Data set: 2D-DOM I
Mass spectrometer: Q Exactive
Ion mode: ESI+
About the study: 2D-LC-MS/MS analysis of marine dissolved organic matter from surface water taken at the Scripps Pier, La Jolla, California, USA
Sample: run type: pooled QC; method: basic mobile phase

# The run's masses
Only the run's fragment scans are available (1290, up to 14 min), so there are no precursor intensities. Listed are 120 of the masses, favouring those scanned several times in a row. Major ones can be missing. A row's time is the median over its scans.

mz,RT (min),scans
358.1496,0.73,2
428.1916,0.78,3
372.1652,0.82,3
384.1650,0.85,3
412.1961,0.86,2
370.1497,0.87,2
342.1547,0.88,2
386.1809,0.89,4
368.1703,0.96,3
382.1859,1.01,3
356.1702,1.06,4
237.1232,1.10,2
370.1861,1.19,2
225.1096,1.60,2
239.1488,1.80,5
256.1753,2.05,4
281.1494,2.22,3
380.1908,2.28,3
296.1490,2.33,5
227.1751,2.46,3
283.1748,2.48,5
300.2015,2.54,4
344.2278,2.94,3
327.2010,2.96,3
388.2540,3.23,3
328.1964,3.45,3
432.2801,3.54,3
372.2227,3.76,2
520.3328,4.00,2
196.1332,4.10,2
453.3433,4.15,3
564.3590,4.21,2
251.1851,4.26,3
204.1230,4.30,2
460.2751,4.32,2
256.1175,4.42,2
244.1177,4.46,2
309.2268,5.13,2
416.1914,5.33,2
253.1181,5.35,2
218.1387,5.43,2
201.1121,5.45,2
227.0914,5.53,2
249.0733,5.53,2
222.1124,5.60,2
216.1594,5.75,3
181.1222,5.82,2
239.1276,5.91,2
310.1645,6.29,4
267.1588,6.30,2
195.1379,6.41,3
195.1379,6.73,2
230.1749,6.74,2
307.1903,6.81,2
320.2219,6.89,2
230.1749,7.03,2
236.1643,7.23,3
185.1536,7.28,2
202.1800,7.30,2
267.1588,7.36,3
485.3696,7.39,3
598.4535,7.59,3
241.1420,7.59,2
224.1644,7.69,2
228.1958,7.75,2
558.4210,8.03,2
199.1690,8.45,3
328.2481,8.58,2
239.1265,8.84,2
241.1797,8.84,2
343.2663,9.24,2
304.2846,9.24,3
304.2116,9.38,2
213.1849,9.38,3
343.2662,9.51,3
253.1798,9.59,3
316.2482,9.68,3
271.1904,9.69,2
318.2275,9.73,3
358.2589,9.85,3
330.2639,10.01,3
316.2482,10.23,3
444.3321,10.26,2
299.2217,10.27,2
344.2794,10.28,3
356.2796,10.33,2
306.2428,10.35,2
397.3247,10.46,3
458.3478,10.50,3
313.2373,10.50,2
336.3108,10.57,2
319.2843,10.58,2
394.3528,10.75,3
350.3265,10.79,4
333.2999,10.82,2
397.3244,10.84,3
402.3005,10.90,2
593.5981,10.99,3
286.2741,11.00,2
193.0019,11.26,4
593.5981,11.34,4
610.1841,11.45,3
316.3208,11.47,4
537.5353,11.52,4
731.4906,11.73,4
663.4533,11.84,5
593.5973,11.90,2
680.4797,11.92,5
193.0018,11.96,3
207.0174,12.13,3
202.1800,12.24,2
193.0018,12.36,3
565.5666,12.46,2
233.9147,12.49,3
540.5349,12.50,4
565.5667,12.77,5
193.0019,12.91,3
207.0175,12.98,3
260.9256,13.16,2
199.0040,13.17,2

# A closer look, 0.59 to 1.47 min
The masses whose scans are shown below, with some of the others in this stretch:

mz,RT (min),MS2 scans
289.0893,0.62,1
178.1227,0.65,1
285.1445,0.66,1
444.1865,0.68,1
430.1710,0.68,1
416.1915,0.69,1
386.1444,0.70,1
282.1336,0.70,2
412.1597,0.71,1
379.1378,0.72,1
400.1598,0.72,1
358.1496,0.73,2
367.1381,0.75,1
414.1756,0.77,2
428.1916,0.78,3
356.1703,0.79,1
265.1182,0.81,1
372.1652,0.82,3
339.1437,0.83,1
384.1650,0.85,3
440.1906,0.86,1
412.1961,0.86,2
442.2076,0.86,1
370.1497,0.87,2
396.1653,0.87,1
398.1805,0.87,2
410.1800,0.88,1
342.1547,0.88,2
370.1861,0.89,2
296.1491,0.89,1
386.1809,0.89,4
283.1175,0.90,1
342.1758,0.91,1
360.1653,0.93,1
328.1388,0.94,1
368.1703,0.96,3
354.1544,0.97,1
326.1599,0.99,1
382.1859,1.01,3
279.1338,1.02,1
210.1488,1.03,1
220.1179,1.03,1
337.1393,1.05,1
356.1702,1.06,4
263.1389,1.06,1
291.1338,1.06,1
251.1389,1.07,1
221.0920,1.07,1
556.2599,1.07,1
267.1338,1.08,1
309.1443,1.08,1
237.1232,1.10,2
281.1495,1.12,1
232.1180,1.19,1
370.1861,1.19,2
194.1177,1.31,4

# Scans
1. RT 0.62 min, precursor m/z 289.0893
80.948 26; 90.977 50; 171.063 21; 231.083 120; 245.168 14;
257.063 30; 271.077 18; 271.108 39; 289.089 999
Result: Tentative composition C10H18NaO8+.

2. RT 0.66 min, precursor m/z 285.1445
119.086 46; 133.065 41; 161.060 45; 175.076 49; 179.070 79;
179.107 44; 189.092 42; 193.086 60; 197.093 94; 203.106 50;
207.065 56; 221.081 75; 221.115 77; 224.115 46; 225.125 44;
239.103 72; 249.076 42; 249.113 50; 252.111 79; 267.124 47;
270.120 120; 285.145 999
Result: Composition C13H21N2O5+; not identified further. A better scan would help confirm this. Estimated probability 0.95.
Peak formulas, by exact mass:
  285.145: precursor
  252.111: C12H16N2O4+•
  239.103: C11H15N2O4+ (loss of C2H6O)
  225.125: C11H17N2O3+ (loss of C2H4O2)
  224.115: C11H16N2O3+•
  221.081: C12H13O4+
  207.065: C11H11O4+
  197.093: C9H13N2O3+ (loss of C4H8O2)
  193.086: C11H13O3+ (loss of C2H8N2O2)
  189.092: C12H13O2+
  179.107: C11H15O2+
  179.070: C10H11O3+
  175.076: C11H11O2+
  161.060: C10H9O2+
  133.065: C9H9O+
  119.086: C9H11+

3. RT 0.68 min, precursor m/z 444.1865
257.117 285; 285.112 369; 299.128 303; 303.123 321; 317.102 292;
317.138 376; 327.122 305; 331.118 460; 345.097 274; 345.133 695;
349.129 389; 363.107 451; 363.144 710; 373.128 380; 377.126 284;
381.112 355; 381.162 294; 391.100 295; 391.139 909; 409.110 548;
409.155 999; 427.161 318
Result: Likely formula C20H26O10 ([M+NH4]+, ion C20H30NO10+). Estimated probability 0.96.
Peak formulas, by exact mass:
  427.161: C20H27O10+ (loss of NH3)
  391.139: C20H23O8+ (loss of 2 H2O + NH3)
  373.128: C20H21O7+
  363.144: C19H23O7+
  349.129: C18H21O7+
  345.133: C19H21O6+
  331.118: C18H19O6+
  317.138: C18H21O5+
  303.123: C17H19O5+
  299.128: C18H19O4+
  285.112: C17H17O4+

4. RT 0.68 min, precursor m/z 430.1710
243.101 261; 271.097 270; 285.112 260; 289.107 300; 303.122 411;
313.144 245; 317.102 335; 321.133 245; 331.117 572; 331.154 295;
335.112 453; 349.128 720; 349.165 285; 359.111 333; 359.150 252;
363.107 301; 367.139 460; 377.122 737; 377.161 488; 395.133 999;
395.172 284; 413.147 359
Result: Likely formula C19H24O10 ([M+NH4]+, ion C19H28NO10+).

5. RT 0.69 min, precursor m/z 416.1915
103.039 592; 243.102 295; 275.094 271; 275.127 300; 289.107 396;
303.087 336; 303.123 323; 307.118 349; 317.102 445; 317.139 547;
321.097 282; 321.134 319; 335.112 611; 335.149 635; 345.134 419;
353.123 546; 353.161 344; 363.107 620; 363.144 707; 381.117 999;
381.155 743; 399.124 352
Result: Likely formula C19H26O9 ([M+NH4]+, ion C19H30NO9+). Estimated probability 0.97.
Peak formulas, by exact mass:
  381.155: C19H25O8+ (loss of H2O + NH3)
  363.144: C19H23O7+ (loss of 2 H2O + NH3)
  353.161: C18H25O7+ (loss of CH5NO2)
  353.123: C17H21O8+
  345.134: C19H21O6+
  335.149: C18H23O6+
  335.112: C17H19O7+
  321.134: C17H21O6+
  321.097: C16H17O7+
  317.139: C18H21O5+
  317.102: C17H17O6+
  307.118: C16H19O6+
  303.123: C17H19O5+
  303.087: C16H15O6+
  289.107: C16H17O5+
  103.039: C4H7O3+

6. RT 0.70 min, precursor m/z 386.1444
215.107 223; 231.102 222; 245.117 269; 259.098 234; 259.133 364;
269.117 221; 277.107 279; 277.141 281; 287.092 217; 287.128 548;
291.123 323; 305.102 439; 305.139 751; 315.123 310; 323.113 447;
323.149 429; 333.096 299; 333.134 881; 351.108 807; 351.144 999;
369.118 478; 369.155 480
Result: Likely formula C17H20O9 ([M+NH4]+, ion C17H24NO9+). Estimated probability 0.93.
Peak formulas, by exact mass:
  369.118: C17H21O9+ (loss of NH3)
  351.108: C17H19O8+ (loss of H2O + NH3)
  323.113: C16H19O7+ (loss of CH5NO2)
  305.102: C16H17O6+
  291.123: C16H19O5+ (loss of CH5NO4)
  287.092: C16H15O5+
  277.107: C15H17O5+
  259.133: C16H19O3+
  259.098: C15H15O4+
  245.117: C15H17O3+
  231.102: C14H15O3+
  215.107: C14H15O2+

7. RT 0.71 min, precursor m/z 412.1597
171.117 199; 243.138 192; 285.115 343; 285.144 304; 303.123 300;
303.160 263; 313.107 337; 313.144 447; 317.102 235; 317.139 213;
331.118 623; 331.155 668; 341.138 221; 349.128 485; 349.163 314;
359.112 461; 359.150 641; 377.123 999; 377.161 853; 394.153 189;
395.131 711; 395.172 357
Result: Likely formula C19H22O9 ([M+NH4]+, ion C19H26NO9+). Estimated probability 0.90.
Peak formulas, by exact mass:
  377.123: C19H21O8+ (loss of H2O + NH3)
  359.112: C19H19O7+ (loss of 2 H2O + NH3)
  349.128: C18H21O7+ (loss of CH5NO2)
  331.118: C18H19O6+
  317.139: C18H21O5+ (loss of CH5NO4)
  317.102: C17H17O6+
  313.107: C18H17O5+
  303.160: C18H23O4+
  303.123: C17H19O5+
  243.138: C16H19O2+
  171.117: C13H15+

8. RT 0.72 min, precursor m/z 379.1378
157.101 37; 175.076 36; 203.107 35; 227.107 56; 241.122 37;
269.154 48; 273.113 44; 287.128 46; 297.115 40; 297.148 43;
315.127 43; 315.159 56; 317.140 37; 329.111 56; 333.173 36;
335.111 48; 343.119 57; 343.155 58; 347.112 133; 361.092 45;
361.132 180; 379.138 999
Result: Precursor loses CH4O to 347.112, C6H8O6 to 203.107. Fragments with one fitting formula: 157.101 C12H13+.

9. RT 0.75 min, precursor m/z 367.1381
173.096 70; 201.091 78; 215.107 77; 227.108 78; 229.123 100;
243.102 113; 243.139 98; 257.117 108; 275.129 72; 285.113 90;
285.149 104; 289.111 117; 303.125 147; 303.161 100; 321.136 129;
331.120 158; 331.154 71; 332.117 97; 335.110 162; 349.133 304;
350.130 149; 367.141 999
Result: Tentative composition C18H23O8+. Possibly formed in the source.

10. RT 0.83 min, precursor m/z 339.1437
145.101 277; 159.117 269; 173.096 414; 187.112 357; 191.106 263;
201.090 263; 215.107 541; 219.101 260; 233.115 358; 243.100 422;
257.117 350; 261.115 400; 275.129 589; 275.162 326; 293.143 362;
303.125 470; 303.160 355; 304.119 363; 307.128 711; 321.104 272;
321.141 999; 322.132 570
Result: Likely formula C17H22O7 ([M+H]+, ion C17H23O7+).

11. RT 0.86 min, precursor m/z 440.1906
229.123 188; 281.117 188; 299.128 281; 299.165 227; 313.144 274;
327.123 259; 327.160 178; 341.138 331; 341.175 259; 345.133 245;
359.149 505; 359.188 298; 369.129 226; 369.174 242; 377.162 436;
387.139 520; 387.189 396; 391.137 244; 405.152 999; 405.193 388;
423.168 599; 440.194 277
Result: Composition C21H30NO9+; not identified further.

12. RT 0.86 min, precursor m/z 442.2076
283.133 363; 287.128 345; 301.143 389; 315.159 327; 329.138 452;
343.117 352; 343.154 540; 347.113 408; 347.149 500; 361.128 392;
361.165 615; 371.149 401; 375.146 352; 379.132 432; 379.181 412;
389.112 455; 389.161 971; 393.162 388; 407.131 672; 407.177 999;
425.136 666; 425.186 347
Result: Likely formula C21H28O9 ([M+NH4]+, ion C21H32NO9+). Estimated probability 0.88.
Peak formulas, by exact mass:
  389.161: C21H25O7+ (loss of 2 H2O + NH3)
  375.146: C20H23O7+
  371.149: C21H23O6+
  361.165: C20H25O6+
  347.149: C19H23O6+
  347.113: C18H19O7+
  343.154: C20H23O5+
  329.138: C19H21O5+
  315.159: C19H23O4+
  301.143: C18H21O4+
  283.133: C18H19O3+

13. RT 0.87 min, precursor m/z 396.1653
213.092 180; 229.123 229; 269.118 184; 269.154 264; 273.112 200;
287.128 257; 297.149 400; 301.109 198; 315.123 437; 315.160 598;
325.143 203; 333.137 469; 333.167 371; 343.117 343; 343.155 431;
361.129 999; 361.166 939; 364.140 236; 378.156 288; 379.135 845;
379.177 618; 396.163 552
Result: Precursor loses H2O to 378.156, CH4O to 364.140, H2O + NH3 to 361.129.

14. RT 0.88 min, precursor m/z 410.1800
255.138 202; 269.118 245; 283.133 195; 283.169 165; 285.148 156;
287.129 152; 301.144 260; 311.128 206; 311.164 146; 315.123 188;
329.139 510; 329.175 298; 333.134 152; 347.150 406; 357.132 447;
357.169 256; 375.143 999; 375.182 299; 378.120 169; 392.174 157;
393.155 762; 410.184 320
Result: Likely formula C20H24O8 ([M+NH4]+, ion C20H28NO8+). Estimated probability 0.96.
Peak formulas, by exact mass:
  410.184: precursor
  393.155: C20H25O8+ (loss of NH3)
  347.150: C19H23O6+ (loss of CH5NO2)
  333.134: C18H21O6+ (loss of C2H7NO2)
  329.139: C19H21O5+
  315.123: C18H19O5+
  311.128: C19H19O4+
  301.144: C18H21O4+
  287.129: C17H19O4+
  285.148: C18H21O3+
  283.133: C18H19O3+
  269.118: C17H17O3+
  255.138: C17H19O2+

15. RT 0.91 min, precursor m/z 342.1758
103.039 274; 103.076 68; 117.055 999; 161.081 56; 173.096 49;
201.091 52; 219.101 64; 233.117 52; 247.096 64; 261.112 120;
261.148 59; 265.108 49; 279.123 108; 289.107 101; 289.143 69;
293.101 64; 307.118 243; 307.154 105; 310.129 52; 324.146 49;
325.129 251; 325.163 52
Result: Tentatively COC(=O)COCCOCCOCCOCCOCC(=O)O or a related isomer (C13H24O9, [M+NH4]+). Estimated probability 0.50.
Peak formulas, by exact mass:
  173.096: C12H13O+
  161.081: C7H13O4+
  117.055: C5H9O3+
  103.076: C5H11O2+
  103.039: C4H7O3+
Possible structures for C13H24O9 [M+NH4]+ (probability):
  COC(=O)COCCOCCOCCOCCOCC(=O)O: 0.24
  not listed: 0.76

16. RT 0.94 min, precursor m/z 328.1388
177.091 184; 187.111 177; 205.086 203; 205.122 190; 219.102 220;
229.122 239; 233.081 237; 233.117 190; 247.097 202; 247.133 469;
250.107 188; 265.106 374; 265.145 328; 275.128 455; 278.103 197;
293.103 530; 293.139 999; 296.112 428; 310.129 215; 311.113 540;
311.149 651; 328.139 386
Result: Composition C15H22NO7+; not identified further. Estimated probability 1.00.
Peak formulas, by exact mass:
  328.139: precursor
  311.113: C15H19O7+ (loss of NH3)
  310.129: C15H20NO6+ (loss of H2O)
  293.103: C15H17O6+ (loss of H2O + NH3)
  278.103: C14H16NO5+
  250.107: C13H16NO4+ (loss of C2H6O3)
  247.097: C14H15O4+
  233.117: C14H17O3+ (loss of CH5NO4)
  233.081: C13H13O4+
  219.102: C13H15O3+
  205.122: C13H17O2+
  205.086: C12H13O3+
  187.111: C13H15O+
  177.091: C11H13O2+

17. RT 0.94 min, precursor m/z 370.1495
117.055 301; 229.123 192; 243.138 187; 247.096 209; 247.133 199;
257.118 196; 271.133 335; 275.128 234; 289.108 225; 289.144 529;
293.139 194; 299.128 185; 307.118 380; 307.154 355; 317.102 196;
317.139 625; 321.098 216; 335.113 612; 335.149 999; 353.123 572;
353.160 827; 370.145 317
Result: Likely formula C17H20O8 ([M+NH4]+, ion C17H24NO8+). Estimated probability 0.86.
Peak formulas, by exact mass:
  353.123: C17H21O8+ (loss of NH3)
  335.113: C17H19O7+ (loss of H2O + NH3)
  321.098: C16H17O7+
  317.102: C17H17O6+ (loss of 2 H2O + NH3)
  307.118: C16H19O6+ (loss of CH5NO2)
  293.139: C16H21O5+ (loss of CH3NO3)
  289.108: C16H17O5+
  275.128: C16H19O4+ (loss of CH5NO4)
  257.118: C16H17O3+
  247.133: C15H19O3+
  243.138: C16H19O2+
  229.123: C15H17O2+
  117.055: C5H9O3+

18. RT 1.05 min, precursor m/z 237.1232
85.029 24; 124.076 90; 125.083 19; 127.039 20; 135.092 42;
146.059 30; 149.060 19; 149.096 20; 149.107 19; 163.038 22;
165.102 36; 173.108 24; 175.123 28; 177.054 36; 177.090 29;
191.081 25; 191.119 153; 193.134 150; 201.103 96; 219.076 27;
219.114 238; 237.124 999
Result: Likely formula C12H16N2O3 ([M+H]+, ion C12H17N2O3+). Estimated probability 0.83.
Peak formulas, by exact mass:
  237.124: precursor
  219.114: C12H15N2O2+ (loss of H2O)
  201.103: C12H13N2O+ (loss of 2 H2O)
  193.134: C11H17N2O+ (loss of CO2)
  191.119: C11H15N2O+ (loss of CH2O2)
  191.081: C10H11N2O2+ (loss of C2H6O)
  177.054: C10H9O3+ (loss of C2H8N2)
  175.123: C11H15N2+ (loss of CH2O3)
  173.108: C11H13N2+ (loss of CH2O2 + H2O)
  165.102: C9H13N2O+ (loss of C3H4O2)
  149.107: C9H13N2+ (loss of C3H4O3)
  149.096: C10H13O+ (loss of C2H4N2O2)
  149.060: C9H9O2+ (loss of C3H8N2O)
  135.092: C8H11N2+
  127.039: C6H7O3+
  124.076: C7H10NO+
  85.029: C4H5O2+

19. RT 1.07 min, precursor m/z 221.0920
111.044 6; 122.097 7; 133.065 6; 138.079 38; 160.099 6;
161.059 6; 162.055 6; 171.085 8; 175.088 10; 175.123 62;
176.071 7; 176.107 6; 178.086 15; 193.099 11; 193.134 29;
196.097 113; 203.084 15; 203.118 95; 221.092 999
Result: Composition C11H13N2O3+; not identified further. This ion alone may not settle the call.

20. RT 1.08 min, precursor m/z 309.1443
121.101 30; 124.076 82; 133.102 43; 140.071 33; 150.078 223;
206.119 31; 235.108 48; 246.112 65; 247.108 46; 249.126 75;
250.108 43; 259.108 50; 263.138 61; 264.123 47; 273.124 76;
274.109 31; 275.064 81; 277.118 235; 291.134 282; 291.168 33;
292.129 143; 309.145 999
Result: Likely formula C15H20N2O5 ([M+H]+, ion C15H21N2O5+). Estimated probability 0.80.
Peak formulas, by exact mass:
  309.145: precursor
  291.134: C15H19N2O4+ (loss of H2O)
  277.118: C14H17N2O4+ (loss of CH4O)
  274.109: C15H16NO4+ (loss of H2O + NH3)
  273.124: C15H17N2O3+ (loss of 2 H2O)
  259.108: C14H15N2O3+
  250.108: C13H16NO4+ (loss of C2H5NO)
  247.108: C13H15N2O3+ (loss of C2H6O2)
  246.112: C14H16NO3+ (loss of CH5NO2)
  235.108: C12H15N2O3+ (loss of C3H6O2)
  140.071: C7H10NO2+
  133.102: C10H13+
  124.076: C7H10NO+
  121.101: C9H13+

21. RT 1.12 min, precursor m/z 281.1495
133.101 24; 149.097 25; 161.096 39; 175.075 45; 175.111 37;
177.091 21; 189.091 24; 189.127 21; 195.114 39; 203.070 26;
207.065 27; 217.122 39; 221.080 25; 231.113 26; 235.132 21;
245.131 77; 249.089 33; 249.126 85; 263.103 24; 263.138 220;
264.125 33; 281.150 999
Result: Tentative composition C14H21N2O4+.

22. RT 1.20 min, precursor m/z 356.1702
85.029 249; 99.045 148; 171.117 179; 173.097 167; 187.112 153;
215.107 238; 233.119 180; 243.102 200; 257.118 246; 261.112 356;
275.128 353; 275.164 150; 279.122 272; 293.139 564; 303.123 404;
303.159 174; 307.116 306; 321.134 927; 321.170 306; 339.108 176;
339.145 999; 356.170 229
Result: Likely formula C17H22O7 ([M+NH4]+, ion C17H26NO7+). Estimated probability 0.96.
Peak formulas, by exact mass:
  356.170: precursor
  339.145: C17H23O7+ (loss of NH3)
  321.134: C17H21O6+ (loss of H2O + NH3)
  303.123: C17H19O5+ (loss of 2 H2O + NH3)
  293.139: C16H21O5+ (loss of CH5NO2)
  275.128: C16H19O4+
  261.112: C15H17O4+
  257.118: C16H17O3+
  243.102: C15H15O3+
  233.119: C14H17O3+
  215.107: C14H15O2+
  187.112: C13H15O+
  173.097: C12H13O+
  171.117: C13H15+
  99.045: C5H7O2+
  85.029: C4H5O2+

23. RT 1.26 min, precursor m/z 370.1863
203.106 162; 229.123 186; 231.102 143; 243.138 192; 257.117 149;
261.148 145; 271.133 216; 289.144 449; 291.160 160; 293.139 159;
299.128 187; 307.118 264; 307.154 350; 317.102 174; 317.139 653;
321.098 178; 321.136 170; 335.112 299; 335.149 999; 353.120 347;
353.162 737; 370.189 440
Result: Likely formula C18H24O7 ([M+NH4]+, ion C18H28NO7+). Estimated probability 0.95.
Peak formulas, by exact mass:
  370.189: precursor
  335.149: C18H23O6+ (loss of H2O + NH3)
  317.139: C18H21O5+ (loss of 2 H2O + NH3)
  307.154: C17H23O5+ (loss of CH5NO2)
  307.118: C16H19O6+
  299.128: C18H19O4+
  293.139: C16H21O5+ (loss of C2H7NO2)
  291.160: C17H23O4+ (loss of CH5NO3)
  289.144: C17H21O4+
  271.133: C17H19O3+
  261.148: C16H21O3+
  257.117: C16H17O3+
  243.138: C16H19O2+
  229.123: C15H17O2+
  203.106: C13H15O2+

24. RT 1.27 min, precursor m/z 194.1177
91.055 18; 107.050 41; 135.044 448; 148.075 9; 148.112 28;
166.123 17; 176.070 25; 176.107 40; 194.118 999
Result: Composition C11H16NO2+; not identified further. Estimated probability 1.00.
Peak formulas, by exact mass:
  194.118: precursor
  176.107: C11H14NO+ (loss of H2O)
  148.112: C10H14N+ (loss of CH2O2)
  135.044: C8H7O2+ (loss of C3H9N)
  107.050: C7H7O+ (loss of C4H9NO)

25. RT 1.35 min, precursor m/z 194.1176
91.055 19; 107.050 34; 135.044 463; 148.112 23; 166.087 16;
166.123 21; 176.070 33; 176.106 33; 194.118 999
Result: Composition C11H16NO2+; not identified further. Estimated probability 1.00.
Peak formulas, by exact mass:
  194.118: precursor
  166.123: C10H16NO+ (loss of CO)
  148.112: C10H14N+ (loss of CH2O2)
  135.044: C8H7O2+ (loss of C3H9N)
  107.050: C7H7O+ (loss of C4H9NO)
  91.055: C7H7+

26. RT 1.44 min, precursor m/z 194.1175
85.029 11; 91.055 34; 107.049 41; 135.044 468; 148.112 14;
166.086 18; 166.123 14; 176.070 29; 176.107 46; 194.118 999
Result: Composition C11H16NO2+; not identified further. Estimated probability 1.00.
Peak formulas, by exact mass:
  194.118: precursor
  176.107: C11H14NO+ (loss of H2O)
  135.044: C8H7O2+ (loss of C3H9N)
  107.049: C7H7O+ (loss of C4H9NO)
  91.055: C7H7+

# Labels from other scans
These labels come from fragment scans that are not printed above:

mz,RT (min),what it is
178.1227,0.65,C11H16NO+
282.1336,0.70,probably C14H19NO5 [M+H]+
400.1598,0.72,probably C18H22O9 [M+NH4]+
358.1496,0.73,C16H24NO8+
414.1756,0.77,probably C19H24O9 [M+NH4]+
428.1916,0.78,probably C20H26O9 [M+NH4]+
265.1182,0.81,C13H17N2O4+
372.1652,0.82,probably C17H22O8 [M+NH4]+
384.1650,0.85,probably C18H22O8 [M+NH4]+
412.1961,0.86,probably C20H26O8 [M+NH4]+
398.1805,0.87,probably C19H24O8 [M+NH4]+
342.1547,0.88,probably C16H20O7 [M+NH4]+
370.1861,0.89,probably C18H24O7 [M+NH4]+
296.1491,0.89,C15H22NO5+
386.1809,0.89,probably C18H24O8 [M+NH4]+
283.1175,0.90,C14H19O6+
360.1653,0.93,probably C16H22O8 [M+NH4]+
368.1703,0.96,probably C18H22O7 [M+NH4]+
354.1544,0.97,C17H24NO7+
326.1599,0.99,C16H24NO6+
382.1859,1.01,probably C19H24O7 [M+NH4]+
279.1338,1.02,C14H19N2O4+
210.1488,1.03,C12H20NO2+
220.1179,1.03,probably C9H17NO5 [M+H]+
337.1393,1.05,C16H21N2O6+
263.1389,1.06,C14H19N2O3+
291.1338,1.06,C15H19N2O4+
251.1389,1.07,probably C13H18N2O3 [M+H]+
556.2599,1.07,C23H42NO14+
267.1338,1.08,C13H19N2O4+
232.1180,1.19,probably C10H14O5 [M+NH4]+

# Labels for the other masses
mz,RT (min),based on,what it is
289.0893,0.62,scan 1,tentatively C10H18NaO8+
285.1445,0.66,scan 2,probably C13H21N2O5+
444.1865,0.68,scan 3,probably C20H26O10 [M+NH4]+
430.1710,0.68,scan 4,probably C19H24O10 [M+NH4]+
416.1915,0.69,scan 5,probably C19H26O9 [M+NH4]+
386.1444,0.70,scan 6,probably C17H20O9 [M+NH4]+
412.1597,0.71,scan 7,probably C19H22O9 [M+NH4]+
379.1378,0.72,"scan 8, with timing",probably [M+H-H2O]+ of the molecule that gives 414.1756 (C19H24O9)
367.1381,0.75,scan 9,tentatively C18H23O8+
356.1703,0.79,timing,probably [M+NH4]+ of the molecule that gives 339.1437 (C17H22O7)
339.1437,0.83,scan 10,probably C17H22O7 [M+H]+
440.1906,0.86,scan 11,probably C21H30NO9+
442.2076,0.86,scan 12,probably C21H28O9 [M+NH4]+
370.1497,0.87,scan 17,probably C17H20O8 [M+NH4]+
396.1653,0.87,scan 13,no label
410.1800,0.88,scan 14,probably C20H24O8 [M+NH4]+
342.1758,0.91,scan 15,"tentatively COC(=O)COCCOCCOCCOCCOCC(=O)O or an isomer, C13H24O9 [M+NH4]+, usually a lab contaminant"
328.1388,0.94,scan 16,C15H22NO7+
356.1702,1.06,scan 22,probably C17H22O7 [M+NH4]+
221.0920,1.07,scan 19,probably C11H13N2O3+
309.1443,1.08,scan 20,probably C15H20N2O5 [M+H]+
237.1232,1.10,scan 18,probably C12H16N2O3 [M+H]+
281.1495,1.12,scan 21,tentatively C14H21N2O4+
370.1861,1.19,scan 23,probably C18H24O7 [M+NH4]+
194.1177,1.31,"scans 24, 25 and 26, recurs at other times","C11H16NO2+ (perhaps background, or a peak's tail)"

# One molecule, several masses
- At 0.77 min, 2 masses probably come from one molecule, C19H24O9: 414.1756 [M+NH4]+ and 379.1378 [M+H-H2O]+.
- At 0.83 min, 2 masses probably come from one molecule, C17H22O7: 339.1437 [M+H]+ and 356.1703 [M+NH4]+.